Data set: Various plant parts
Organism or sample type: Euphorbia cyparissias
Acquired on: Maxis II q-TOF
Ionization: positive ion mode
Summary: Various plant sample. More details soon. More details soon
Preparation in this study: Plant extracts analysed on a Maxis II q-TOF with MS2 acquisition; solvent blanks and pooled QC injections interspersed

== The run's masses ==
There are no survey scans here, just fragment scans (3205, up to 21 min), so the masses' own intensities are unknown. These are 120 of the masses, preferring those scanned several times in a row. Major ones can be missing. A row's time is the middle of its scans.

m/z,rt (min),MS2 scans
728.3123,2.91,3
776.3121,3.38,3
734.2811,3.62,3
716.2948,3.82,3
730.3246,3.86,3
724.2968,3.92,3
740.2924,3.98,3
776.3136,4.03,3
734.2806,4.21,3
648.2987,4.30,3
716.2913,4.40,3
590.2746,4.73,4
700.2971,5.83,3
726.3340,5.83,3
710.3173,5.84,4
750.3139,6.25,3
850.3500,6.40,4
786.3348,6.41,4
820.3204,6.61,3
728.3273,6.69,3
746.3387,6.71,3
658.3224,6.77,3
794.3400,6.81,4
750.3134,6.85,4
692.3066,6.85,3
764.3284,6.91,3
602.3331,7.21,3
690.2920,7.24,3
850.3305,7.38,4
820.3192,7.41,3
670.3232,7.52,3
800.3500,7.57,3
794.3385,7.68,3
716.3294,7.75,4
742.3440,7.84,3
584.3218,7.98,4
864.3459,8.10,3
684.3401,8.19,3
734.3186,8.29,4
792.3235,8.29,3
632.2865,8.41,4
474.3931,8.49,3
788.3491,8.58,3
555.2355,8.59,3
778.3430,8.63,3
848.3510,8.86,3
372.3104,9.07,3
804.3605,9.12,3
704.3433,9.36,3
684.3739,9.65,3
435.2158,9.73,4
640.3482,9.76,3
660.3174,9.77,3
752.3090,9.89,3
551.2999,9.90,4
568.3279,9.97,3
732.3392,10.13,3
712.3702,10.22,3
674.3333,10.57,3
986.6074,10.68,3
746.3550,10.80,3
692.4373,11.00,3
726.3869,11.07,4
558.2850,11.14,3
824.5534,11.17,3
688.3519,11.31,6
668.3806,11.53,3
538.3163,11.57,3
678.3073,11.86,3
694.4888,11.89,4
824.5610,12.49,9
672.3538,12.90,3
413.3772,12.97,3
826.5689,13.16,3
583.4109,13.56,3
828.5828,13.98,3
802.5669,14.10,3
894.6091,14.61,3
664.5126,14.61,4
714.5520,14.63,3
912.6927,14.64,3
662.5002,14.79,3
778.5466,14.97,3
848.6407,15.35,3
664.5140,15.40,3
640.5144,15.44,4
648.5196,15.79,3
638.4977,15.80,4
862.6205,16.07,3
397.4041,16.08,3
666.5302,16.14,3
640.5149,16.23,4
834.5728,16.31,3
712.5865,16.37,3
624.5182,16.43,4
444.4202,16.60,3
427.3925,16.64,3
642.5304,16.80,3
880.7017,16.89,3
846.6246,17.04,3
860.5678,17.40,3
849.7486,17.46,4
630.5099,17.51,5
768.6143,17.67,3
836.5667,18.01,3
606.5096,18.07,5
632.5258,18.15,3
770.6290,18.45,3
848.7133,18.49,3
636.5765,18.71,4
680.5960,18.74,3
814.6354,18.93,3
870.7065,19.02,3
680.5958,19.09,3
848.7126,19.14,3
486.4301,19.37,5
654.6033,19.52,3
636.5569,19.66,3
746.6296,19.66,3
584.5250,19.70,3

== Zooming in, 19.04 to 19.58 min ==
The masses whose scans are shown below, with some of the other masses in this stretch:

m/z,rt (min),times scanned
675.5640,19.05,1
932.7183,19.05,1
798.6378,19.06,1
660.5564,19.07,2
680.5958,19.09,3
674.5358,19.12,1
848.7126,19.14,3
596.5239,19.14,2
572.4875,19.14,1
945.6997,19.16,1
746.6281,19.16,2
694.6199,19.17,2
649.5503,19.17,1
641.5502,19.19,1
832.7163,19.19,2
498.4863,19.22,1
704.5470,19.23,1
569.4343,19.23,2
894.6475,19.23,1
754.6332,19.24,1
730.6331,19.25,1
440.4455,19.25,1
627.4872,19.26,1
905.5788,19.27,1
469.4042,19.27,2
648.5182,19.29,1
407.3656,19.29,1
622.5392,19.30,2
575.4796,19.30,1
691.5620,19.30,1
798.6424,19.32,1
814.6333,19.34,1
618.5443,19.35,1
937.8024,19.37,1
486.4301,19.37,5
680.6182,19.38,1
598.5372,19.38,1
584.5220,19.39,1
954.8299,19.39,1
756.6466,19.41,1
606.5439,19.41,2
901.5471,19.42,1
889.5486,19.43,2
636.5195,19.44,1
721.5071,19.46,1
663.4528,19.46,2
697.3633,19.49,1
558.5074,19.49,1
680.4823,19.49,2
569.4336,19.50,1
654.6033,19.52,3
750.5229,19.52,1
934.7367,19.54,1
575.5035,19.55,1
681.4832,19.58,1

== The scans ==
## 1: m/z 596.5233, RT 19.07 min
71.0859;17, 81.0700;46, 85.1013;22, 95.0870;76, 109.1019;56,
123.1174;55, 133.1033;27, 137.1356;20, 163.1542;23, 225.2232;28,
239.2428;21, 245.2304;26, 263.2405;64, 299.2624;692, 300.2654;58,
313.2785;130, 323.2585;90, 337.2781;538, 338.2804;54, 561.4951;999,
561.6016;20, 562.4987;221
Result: Composition C36H70NO5+; not identified further.

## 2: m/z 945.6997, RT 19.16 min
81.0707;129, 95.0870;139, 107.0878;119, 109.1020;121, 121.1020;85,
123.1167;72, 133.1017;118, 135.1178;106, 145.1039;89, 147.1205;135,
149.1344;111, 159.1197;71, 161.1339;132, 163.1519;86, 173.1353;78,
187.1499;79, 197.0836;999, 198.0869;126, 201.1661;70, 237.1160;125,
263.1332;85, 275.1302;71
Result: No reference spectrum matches. Formula: undetermined. By mass alone: 135.1178 C10H15+, 133.1017 C10H13+, 123.1167 C9H15+, 121.1020 C9H13+, 109.1020 C8H13+, 81.0707 C6H9+.

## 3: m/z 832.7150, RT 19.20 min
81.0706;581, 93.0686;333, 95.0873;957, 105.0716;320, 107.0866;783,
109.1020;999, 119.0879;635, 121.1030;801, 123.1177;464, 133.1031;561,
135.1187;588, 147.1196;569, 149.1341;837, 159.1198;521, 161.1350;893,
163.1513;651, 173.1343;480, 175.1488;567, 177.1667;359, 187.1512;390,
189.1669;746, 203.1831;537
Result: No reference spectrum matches. Formula: undetermined. By mass alone: 123.1177 C9H15+, 109.1020 C8H13+, 107.0866 C8H11+, 81.0706 C6H9+.

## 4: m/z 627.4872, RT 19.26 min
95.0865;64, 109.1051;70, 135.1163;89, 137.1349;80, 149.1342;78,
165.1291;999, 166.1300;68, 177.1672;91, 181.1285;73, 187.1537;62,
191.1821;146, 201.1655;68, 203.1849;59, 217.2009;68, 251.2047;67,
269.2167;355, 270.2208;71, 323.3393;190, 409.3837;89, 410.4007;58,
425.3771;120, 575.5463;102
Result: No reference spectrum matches. Formula: undetermined. By mass alone: 95.0865 C7H11+.

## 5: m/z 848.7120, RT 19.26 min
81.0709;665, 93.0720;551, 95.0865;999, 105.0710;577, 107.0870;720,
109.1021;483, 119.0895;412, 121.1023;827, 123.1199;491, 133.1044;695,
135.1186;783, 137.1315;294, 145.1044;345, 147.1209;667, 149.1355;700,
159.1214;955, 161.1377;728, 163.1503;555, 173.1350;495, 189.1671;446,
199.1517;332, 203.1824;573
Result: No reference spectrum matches. Formula: undetermined. By mass alone: 121.1023 C9H13+, 109.1021 C8H13+, 105.0710 C8H9+, 95.0865 C7H11+, 81.0709 C6H9+.

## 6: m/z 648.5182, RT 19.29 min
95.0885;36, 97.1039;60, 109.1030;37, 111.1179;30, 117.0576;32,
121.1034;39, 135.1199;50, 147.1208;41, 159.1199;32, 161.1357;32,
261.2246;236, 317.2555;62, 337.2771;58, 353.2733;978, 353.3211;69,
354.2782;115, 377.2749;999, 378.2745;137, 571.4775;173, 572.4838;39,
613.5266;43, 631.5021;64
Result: Composition C39H70NO6+; not identified further. Confidence 0.97.
Fragment ions: 353.2733: C24H35NO+•; 353.3211: C26H41+; 378.2745: C23H38O4+•

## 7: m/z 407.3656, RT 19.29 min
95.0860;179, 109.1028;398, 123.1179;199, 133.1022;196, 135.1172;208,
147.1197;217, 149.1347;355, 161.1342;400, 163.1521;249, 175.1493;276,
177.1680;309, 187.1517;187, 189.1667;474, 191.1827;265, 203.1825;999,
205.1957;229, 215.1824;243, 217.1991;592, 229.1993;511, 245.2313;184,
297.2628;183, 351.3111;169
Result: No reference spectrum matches. Formula: undetermined. By mass alone: 135.1172 C10H15+, 133.1022 C10H13+, 123.1179 C9H15+, 95.0860 C7H11+.

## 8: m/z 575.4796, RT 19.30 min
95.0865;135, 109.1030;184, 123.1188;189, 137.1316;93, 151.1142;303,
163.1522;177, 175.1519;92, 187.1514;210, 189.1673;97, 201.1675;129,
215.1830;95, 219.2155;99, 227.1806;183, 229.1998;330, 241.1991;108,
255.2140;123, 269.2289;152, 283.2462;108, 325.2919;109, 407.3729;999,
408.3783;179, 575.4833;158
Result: Tentative composition C40H63O2+. This scan alone may not settle the call. Much of the strong signal is not assigned to this ion.

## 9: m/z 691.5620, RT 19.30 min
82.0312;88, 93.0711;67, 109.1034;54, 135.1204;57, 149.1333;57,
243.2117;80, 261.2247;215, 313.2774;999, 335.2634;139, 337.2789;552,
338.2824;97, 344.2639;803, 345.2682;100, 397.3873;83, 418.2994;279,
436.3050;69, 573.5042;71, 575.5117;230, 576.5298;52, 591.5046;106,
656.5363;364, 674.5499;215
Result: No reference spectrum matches. Formula: undetermined. By mass alone: 149.1333 C11H17+, 93.0711 C7H9+.

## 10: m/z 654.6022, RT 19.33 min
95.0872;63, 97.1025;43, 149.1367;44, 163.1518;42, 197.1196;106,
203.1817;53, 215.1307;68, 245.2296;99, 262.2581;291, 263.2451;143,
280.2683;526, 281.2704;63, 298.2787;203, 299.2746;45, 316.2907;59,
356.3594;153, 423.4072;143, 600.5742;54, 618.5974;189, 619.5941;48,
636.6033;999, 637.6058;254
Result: Composition C40H80NO5+; not identified further. This scan alone may not settle the call. Much of the strong signal is not assigned to this ion.

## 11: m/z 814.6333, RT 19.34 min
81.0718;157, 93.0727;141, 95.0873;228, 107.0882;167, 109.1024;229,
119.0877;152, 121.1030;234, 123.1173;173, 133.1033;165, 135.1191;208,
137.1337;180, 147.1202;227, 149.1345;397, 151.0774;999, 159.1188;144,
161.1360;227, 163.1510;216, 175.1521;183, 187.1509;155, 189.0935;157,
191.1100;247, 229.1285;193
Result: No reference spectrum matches. Formula: undetermined. By mass alone: 137.1337 C10H17+, 123.1173 C9H15+, 109.1024 C8H13+.

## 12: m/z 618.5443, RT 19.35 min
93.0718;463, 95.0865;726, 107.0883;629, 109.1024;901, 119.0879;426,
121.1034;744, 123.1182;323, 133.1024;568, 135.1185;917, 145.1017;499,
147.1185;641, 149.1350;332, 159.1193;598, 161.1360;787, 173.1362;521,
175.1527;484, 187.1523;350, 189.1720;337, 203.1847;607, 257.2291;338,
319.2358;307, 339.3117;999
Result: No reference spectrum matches. Formula: undetermined. By mass alone: 145.1017 C11H13+, 133.1024 C10H13+, 109.1024 C8H13+, 95.0865 C7H11+.

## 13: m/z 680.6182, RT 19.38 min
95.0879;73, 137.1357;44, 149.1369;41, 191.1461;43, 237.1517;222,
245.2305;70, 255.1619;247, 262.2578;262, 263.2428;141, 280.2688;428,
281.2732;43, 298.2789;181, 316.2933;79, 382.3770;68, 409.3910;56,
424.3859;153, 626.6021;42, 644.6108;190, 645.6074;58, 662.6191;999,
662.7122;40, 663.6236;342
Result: Tentative composition C42H82NO5+. Much of the strong signal is not assigned to this ion.

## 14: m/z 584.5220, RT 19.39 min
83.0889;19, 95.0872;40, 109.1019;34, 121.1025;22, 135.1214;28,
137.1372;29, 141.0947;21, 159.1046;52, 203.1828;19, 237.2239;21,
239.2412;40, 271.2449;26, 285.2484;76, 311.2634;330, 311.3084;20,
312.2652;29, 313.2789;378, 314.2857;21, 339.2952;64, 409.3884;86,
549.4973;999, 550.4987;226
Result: Composition C35H70NO5+; not identified further. This scan alone may not settle the call. Much of the strong signal is not assigned to this ion.

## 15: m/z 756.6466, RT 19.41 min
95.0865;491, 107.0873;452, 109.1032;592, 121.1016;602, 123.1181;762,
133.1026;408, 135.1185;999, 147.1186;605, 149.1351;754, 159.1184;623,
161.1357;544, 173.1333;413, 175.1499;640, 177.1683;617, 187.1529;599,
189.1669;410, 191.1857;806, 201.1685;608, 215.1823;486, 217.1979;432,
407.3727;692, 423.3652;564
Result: Tentative composition C48H86NO5+. Much of the strong signal is not assigned to this ion.

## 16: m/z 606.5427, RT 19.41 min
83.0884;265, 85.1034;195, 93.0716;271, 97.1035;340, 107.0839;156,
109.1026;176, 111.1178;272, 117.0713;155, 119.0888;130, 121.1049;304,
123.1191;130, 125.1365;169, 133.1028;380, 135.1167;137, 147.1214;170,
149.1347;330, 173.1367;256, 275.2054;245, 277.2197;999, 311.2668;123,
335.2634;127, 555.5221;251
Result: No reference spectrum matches. Formula: undetermined. By mass alone: 135.1167 C10H15+, 111.1178 C8H15+.

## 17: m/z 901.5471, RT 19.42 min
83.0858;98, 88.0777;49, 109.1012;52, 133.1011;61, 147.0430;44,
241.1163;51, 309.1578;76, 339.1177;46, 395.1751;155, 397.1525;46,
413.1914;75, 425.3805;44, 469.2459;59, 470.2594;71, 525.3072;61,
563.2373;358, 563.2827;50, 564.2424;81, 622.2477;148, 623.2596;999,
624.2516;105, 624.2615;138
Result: Tentative composition C55H73N4O7+. Confidence 0.59.
Fragment ions: 83.0858: C6H11+; 109.1012: C8H13+; 133.1011: C10H13+; 395.1751: C26H23N2O2+; 413.1914: C31H25O+; 425.3805: C30H49O+; 470.2594: C33H32N3+; 563.2373: C34H33N3O5+•; 623.2596: C36H37N3O7+•
Structure candidates for C55H72N4O7 [M+H]+, most likely first: C=Cc1c(C)c2cc3nc(c4c5[nH]c(cc6nc(cc1[nH]2)C(C=O)=C6CC)c(C)c5C(=O)C4(O)C(=O)OC)C(CCC(=O)OCC=C(C)CCCC(C)CCCC(C)CCCC(C)C)C3C (20%); not listed (80%)

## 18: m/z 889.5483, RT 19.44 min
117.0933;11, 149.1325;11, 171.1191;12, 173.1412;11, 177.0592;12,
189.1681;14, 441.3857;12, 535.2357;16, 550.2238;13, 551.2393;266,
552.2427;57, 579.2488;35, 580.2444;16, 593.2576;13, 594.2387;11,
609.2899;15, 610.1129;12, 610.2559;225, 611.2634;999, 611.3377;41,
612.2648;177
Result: C54H73N4O7+; most likely C54H72N4O7 as [M+H]+. No structure assigned. This scan alone may not settle the call. Confidence 0.87.
Fragment ions: 551.2393: C35H35O6+; 610.2559: C35H36N3O7+; 611.2634: C35H37N3O7+•

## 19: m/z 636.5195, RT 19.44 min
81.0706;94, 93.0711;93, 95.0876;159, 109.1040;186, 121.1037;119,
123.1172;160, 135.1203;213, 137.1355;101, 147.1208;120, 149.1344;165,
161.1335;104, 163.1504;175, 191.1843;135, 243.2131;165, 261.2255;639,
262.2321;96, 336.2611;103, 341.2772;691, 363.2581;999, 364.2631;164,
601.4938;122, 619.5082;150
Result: Composition C38H70NO6+; not identified further. Much of the strong signal is not assigned to this ion.

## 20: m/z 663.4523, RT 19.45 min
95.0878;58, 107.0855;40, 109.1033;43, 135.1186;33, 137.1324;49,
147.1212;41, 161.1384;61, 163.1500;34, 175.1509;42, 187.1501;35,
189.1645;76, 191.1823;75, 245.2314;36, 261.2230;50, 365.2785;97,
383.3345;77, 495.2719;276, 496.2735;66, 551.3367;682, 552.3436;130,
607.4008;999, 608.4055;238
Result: Tentative composition C42H64O4P+. This scan alone may not settle the call.

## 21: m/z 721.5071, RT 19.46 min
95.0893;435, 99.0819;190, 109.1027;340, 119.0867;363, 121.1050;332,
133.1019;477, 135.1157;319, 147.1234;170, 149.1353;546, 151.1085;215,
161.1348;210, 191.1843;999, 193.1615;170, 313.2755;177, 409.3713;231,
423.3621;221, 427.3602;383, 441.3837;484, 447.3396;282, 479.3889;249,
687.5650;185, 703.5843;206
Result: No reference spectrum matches. Formula: undetermined. By mass alone: 147.1234 C5H15N4O+, 133.1019 C10H13+, 119.0867 C9H11+.

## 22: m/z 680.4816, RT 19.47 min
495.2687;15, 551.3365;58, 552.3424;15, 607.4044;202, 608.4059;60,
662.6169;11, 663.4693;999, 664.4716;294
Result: Tentative composition C42H67NO4P+. Another ion of the same compound would help confirm this. Much of the strong signal is not assigned to this ion.

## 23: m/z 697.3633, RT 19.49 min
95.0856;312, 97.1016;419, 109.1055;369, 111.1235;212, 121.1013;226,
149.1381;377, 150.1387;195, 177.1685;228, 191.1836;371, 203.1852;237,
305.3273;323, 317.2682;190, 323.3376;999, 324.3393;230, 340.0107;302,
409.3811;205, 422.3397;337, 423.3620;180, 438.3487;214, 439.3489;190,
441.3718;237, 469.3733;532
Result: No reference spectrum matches. Formula: undetermined. By mass alone: 121.1013 C9H13+, 97.1016 C7H13+, 95.0856 C7H11+.

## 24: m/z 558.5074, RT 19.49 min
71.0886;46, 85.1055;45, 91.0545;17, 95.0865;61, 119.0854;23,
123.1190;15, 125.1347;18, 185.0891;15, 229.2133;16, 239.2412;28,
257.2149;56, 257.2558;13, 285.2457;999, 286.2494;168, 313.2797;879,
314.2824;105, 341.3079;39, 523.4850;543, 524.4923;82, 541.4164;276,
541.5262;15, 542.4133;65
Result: Composition C33H68NO5+; not identified further.

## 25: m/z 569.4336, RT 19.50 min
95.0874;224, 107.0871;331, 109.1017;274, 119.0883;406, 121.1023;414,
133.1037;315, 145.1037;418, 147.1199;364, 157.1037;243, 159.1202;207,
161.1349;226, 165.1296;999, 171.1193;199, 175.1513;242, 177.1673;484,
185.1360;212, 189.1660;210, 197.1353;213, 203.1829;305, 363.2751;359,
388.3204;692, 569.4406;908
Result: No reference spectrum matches. Formula: undetermined. By mass alone: 121.1023 C9H13+, 109.1017 C8H13+.

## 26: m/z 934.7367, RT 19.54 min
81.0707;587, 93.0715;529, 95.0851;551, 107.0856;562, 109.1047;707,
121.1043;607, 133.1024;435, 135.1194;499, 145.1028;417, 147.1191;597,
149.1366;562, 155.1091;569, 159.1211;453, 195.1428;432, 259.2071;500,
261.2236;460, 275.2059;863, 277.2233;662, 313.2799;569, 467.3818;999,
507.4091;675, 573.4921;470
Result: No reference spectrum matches. Formula: undetermined. By mass alone: 133.1024 C10H13+, 107.0856 C8H11+, 95.0851 C7H11+, 81.0707 C6H9+.

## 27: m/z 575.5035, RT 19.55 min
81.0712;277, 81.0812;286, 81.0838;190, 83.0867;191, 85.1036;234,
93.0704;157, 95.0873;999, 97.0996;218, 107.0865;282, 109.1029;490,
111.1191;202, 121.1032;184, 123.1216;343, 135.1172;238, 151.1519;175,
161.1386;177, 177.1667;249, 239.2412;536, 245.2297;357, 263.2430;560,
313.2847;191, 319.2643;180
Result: Tentative composition C37H67O4+.

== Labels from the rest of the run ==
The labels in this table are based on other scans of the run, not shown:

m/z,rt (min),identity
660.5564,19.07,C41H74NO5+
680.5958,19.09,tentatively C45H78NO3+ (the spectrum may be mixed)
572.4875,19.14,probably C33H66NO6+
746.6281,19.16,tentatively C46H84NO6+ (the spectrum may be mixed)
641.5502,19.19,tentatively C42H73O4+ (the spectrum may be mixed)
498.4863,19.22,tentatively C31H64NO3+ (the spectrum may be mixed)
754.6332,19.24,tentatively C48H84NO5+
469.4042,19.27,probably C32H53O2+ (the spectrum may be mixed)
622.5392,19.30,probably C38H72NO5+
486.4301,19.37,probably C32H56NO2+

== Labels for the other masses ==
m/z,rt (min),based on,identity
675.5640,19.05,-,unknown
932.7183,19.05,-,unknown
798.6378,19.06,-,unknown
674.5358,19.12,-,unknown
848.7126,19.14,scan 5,unknown
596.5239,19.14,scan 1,probably C36H70NO5+
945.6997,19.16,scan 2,unknown
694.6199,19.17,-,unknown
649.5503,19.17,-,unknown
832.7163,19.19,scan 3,unknown
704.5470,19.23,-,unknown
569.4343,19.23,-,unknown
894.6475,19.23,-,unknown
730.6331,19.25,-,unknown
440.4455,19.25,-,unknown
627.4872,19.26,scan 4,unknown
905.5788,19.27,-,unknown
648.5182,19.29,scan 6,C39H70NO6+
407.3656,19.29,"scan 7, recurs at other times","unknown (perhaps background, or a peak's tail)"
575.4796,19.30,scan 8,tentatively C40H63O2+ (the spectrum may be mixed)
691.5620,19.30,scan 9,unknown
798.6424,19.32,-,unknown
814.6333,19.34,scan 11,unknown
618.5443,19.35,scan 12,unknown
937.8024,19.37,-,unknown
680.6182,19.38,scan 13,tentatively C42H82NO5+ (the spectrum may be mixed)
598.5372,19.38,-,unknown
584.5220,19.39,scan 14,probably C35H70NO5+ (the spectrum may be mixed)
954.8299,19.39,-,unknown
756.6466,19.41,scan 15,tentatively C48H86NO5+ (the spectrum may be mixed)
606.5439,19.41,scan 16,unknown
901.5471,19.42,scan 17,tentatively C55H73N4O7+
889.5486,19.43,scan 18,probably C54H72N4O7 [M+H]+
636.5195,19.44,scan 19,probably C38H70NO6+ (the spectrum may be mixed)
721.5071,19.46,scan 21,unknown
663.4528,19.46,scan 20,tentatively C42H64O4P+
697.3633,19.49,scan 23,unknown
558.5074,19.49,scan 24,probably C33H68NO5+
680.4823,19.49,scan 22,tentatively C42H67NO4P+ (the spectrum may be mixed)
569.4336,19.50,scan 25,unknown
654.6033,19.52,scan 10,probably C40H80NO5+ (the spectrum may be mixed)
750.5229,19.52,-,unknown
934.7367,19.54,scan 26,unknown
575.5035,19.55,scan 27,tentatively C37H67O4+
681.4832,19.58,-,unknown